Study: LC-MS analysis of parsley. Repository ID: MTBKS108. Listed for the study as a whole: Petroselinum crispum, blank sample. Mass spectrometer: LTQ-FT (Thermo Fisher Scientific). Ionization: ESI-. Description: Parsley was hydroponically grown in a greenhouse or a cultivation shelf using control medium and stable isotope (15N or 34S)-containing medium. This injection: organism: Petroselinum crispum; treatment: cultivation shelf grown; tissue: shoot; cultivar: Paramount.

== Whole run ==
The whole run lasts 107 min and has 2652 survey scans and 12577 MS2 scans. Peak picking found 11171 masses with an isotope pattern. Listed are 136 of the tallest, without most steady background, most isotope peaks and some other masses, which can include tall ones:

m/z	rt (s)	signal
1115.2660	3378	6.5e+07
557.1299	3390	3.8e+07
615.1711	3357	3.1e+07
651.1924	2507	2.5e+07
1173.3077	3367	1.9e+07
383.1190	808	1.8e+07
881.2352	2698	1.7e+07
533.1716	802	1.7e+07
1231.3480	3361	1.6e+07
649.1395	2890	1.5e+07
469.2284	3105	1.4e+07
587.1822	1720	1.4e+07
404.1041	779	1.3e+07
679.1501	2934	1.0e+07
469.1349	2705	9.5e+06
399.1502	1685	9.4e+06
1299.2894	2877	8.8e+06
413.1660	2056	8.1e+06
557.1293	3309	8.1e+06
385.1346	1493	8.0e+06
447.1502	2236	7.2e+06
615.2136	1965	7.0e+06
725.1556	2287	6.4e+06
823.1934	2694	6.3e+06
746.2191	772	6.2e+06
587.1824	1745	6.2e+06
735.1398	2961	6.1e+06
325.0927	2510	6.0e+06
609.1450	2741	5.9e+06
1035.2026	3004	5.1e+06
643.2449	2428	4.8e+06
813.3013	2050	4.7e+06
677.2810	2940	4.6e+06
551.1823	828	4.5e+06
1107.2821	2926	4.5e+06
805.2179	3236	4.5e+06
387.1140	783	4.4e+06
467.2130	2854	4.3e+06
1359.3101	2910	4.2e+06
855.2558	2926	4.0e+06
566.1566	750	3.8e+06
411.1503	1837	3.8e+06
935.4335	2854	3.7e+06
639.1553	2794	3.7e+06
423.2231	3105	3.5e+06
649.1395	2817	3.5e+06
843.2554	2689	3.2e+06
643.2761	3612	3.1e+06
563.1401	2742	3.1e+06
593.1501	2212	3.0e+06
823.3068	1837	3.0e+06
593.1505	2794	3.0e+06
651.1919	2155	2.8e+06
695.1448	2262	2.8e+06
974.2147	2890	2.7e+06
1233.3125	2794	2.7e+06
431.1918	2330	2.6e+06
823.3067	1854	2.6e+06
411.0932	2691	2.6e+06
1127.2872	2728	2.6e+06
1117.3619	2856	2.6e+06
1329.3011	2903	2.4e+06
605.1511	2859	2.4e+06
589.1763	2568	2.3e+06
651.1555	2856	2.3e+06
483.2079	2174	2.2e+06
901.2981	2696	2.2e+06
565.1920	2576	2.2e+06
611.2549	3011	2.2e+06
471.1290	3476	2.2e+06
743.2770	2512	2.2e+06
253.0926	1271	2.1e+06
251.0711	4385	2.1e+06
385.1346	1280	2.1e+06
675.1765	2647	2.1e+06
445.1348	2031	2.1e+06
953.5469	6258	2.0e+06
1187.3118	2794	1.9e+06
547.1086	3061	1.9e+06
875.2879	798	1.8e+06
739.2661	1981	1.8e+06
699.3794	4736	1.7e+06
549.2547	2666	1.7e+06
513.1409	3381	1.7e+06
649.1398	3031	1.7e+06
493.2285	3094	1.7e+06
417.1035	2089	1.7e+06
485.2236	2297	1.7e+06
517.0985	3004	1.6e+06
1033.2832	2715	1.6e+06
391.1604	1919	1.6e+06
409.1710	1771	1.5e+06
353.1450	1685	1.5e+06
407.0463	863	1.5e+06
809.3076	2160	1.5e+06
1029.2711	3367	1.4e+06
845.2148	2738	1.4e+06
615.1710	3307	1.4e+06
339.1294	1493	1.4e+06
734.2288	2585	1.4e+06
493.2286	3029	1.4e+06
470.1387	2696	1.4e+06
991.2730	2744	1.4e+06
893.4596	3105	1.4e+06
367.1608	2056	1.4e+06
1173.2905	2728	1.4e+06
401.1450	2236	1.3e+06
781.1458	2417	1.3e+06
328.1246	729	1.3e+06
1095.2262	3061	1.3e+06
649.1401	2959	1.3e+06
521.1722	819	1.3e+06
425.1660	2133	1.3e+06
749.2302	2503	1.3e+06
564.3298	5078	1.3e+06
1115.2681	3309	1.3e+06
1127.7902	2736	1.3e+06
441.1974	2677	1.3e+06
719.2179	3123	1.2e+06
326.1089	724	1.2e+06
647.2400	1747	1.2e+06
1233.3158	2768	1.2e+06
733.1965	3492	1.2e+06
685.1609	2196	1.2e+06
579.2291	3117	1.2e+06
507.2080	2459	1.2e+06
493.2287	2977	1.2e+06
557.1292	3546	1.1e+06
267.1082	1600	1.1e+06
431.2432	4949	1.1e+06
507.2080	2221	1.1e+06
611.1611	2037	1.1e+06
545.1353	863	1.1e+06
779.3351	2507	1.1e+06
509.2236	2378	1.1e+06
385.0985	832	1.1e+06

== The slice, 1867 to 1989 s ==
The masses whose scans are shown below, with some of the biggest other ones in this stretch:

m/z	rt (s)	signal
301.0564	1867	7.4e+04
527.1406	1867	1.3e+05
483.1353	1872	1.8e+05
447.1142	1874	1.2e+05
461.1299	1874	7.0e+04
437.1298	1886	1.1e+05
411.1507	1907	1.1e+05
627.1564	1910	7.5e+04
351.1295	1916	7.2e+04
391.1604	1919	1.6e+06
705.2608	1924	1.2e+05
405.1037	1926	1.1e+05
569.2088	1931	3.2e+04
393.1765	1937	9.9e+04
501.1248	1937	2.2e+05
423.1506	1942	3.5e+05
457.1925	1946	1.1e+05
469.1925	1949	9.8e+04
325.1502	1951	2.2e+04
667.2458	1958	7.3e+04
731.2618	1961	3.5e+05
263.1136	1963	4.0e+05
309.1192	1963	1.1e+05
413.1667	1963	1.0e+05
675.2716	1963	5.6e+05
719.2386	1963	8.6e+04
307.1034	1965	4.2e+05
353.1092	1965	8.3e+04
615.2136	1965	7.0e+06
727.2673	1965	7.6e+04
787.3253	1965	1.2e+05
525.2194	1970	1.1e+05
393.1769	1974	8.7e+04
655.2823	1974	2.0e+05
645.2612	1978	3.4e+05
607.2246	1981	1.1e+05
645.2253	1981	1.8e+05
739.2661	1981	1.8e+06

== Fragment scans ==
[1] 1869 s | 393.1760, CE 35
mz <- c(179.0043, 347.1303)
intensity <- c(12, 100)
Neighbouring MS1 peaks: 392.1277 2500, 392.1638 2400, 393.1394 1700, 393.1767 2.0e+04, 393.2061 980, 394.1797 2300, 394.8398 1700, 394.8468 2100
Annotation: Best ion formula, uncertain: C17H29O10-. This ion alone may not settle the call. Much of the strong signal is not assigned to this ion.

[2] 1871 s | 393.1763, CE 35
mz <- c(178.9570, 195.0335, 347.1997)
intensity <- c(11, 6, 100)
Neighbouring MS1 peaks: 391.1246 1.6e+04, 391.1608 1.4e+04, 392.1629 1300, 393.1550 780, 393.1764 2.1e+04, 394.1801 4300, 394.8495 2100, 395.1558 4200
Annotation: Best ion formula, uncertain: C17H29O10-. This ion alone may not settle the call. Much of the strong signal is not assigned to this ion.

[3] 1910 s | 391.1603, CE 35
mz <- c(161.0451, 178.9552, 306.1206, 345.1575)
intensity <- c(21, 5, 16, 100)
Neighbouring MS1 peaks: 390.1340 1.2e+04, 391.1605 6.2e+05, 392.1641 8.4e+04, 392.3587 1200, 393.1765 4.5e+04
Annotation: Best ion formula, uncertain: C17H27O10-.

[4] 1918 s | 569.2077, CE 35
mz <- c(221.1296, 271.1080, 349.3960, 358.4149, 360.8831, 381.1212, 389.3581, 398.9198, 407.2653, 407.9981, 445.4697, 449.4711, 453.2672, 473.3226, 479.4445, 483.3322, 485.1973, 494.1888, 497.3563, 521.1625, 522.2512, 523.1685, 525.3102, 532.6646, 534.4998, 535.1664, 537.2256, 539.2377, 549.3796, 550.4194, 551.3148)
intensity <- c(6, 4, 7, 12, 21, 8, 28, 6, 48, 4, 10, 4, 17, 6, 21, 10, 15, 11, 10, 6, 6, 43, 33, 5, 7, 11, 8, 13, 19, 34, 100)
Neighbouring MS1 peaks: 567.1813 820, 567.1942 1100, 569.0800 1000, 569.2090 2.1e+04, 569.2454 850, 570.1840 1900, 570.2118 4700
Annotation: Best ion formula, uncertain: C23H37O16-. This ion alone may not settle the call. Much of the strong signal is not assigned to this ion.

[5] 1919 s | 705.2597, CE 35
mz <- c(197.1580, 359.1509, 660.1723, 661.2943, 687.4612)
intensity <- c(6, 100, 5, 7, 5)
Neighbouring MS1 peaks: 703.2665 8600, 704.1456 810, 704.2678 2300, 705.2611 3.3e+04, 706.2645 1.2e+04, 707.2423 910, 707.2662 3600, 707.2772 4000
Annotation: Best ion formula, uncertain: C31H45O18-. Estimated probability 0.65.

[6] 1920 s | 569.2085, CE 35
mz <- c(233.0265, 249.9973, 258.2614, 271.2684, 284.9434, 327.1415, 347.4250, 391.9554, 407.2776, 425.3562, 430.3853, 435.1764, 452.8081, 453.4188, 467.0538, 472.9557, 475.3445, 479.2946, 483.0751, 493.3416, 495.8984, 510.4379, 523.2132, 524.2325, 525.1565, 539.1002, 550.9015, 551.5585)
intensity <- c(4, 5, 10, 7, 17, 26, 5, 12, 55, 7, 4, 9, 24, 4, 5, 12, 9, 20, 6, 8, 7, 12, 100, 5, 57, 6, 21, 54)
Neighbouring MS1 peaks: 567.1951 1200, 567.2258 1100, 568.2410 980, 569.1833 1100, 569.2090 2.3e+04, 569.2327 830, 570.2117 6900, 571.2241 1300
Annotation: Best ion formula, uncertain: C23H37O16-. This ion alone may not settle the call. Much of the strong signal is not assigned to this ion.

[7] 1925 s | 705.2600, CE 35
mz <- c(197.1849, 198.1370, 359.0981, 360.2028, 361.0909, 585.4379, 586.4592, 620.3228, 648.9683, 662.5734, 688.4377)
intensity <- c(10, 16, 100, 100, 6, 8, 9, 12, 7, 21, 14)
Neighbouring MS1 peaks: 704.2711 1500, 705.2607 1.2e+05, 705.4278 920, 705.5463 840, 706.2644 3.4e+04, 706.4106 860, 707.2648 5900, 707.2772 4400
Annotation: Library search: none. Tentative formulas, best first: C25H46N4O17P- 0.57. The first would be C25H47N4O17P as [M-H]-.

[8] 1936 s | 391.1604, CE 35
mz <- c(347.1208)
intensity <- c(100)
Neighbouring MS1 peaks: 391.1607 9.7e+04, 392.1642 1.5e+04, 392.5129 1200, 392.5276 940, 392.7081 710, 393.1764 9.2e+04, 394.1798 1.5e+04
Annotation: Best ion formula, uncertain: C17H27O10-. A better scan would help confirm this. Much of the strong signal is not assigned to this ion.

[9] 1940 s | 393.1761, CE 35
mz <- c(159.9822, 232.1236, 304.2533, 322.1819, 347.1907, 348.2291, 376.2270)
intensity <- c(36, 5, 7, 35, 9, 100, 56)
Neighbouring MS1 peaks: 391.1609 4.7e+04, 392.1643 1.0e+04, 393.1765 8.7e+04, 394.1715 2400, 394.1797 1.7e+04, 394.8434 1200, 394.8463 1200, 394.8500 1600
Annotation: Best ion formula, uncertain: C17H29O10-. A better scan would help confirm this. Much of the strong signal is not assigned to this ion.

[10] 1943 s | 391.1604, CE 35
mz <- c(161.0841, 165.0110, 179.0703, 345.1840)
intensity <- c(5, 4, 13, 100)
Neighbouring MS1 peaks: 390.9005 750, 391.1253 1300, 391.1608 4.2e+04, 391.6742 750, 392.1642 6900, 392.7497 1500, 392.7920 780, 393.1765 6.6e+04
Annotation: Best ion formula, uncertain: C17H27O10-. A better scan would help confirm this. Much of the strong signal is not assigned to this ion.

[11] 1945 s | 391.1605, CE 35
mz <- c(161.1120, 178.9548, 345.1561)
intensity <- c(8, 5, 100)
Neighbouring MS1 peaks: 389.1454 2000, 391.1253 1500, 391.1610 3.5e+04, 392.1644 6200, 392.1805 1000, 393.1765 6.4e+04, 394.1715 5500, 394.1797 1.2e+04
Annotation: Best ion formula, uncertain: C17H27O10-. Estimated probability 0.70.

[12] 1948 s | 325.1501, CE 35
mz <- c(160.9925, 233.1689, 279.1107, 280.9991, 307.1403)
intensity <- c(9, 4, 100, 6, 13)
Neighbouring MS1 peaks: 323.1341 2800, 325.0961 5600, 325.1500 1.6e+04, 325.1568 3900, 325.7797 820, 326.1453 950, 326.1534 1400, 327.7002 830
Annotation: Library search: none. Tentative formulas, best first: C14H21N4O5- 0.10. Mass differences fit H2O to 307.1403.

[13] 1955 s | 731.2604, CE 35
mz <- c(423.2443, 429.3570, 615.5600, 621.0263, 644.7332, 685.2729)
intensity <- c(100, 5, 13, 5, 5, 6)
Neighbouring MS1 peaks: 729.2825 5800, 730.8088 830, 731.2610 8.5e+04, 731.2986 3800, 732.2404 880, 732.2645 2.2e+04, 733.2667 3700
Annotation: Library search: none. Tentative formulas, best first: C34H43N4O12S- 0.11.

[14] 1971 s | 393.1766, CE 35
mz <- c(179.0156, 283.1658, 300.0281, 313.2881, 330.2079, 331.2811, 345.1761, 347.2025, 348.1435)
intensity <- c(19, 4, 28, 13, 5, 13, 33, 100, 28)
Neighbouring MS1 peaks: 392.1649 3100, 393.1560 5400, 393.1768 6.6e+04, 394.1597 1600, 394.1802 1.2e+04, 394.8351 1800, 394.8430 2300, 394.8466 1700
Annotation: Best ion formula, uncertain: C17H29O10-. A better scan would help confirm this. Much of the strong signal is not assigned to this ion.

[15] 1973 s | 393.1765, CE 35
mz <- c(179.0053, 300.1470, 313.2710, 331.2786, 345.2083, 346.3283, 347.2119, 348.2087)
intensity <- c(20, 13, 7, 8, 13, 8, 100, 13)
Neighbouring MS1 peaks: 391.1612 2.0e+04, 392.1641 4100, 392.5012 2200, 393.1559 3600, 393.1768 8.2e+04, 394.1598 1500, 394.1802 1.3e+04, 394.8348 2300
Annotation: Best ion formula, uncertain: C17H29O10-. A better scan would help confirm this. Much of the strong signal is not assigned to this ion.

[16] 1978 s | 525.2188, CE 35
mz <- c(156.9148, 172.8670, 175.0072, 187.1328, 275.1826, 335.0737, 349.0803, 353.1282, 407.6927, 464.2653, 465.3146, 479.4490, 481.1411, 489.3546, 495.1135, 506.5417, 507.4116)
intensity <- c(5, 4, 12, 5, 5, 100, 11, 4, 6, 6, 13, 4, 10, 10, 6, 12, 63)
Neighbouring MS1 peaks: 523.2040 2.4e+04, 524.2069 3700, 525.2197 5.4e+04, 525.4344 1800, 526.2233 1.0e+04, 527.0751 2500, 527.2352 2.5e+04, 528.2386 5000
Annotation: Best ion formula, uncertain: C22H37O14-. This ion alone may not settle the call. Much of the strong signal is not assigned to this ion.

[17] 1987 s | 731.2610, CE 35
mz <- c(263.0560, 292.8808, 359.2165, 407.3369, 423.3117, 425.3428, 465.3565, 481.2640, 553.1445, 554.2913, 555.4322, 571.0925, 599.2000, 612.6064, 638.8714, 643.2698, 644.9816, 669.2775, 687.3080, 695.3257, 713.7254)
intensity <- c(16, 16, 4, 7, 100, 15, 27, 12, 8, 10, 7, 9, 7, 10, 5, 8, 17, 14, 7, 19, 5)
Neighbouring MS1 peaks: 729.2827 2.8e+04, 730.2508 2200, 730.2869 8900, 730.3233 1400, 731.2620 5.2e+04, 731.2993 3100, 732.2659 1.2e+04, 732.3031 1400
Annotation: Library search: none. Tentative formulas, best first: C24H52N4O15PS2- 0.19.

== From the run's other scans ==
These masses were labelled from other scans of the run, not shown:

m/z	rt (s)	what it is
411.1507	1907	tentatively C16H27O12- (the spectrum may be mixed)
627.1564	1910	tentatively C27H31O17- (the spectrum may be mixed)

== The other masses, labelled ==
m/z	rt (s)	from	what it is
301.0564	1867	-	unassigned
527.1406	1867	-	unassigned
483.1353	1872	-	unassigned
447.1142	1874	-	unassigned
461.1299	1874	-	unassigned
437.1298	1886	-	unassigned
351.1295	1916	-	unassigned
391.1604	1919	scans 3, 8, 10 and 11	tentatively C17H27O10-
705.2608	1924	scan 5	tentatively C31H45O18-
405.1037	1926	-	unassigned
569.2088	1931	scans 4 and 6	tentatively C23H37O16- (the spectrum may be mixed)
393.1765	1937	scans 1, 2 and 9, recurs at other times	tentatively C17H29O10- (the spectrum may be mixed) (perhaps background, or a peak's tail)
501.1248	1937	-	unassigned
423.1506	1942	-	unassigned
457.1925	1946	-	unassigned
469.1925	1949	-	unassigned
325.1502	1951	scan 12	unassigned
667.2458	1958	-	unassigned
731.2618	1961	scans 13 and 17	unassigned
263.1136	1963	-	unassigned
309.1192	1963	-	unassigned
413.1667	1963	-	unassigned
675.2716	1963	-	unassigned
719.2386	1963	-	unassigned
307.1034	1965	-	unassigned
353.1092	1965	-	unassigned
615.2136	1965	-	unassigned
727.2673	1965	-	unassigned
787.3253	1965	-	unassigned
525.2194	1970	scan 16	tentatively C22H37O14- (the spectrum may be mixed)
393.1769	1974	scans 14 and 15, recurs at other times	tentatively C17H29O10- (the spectrum may be mixed) (perhaps background, or a peak's tail)
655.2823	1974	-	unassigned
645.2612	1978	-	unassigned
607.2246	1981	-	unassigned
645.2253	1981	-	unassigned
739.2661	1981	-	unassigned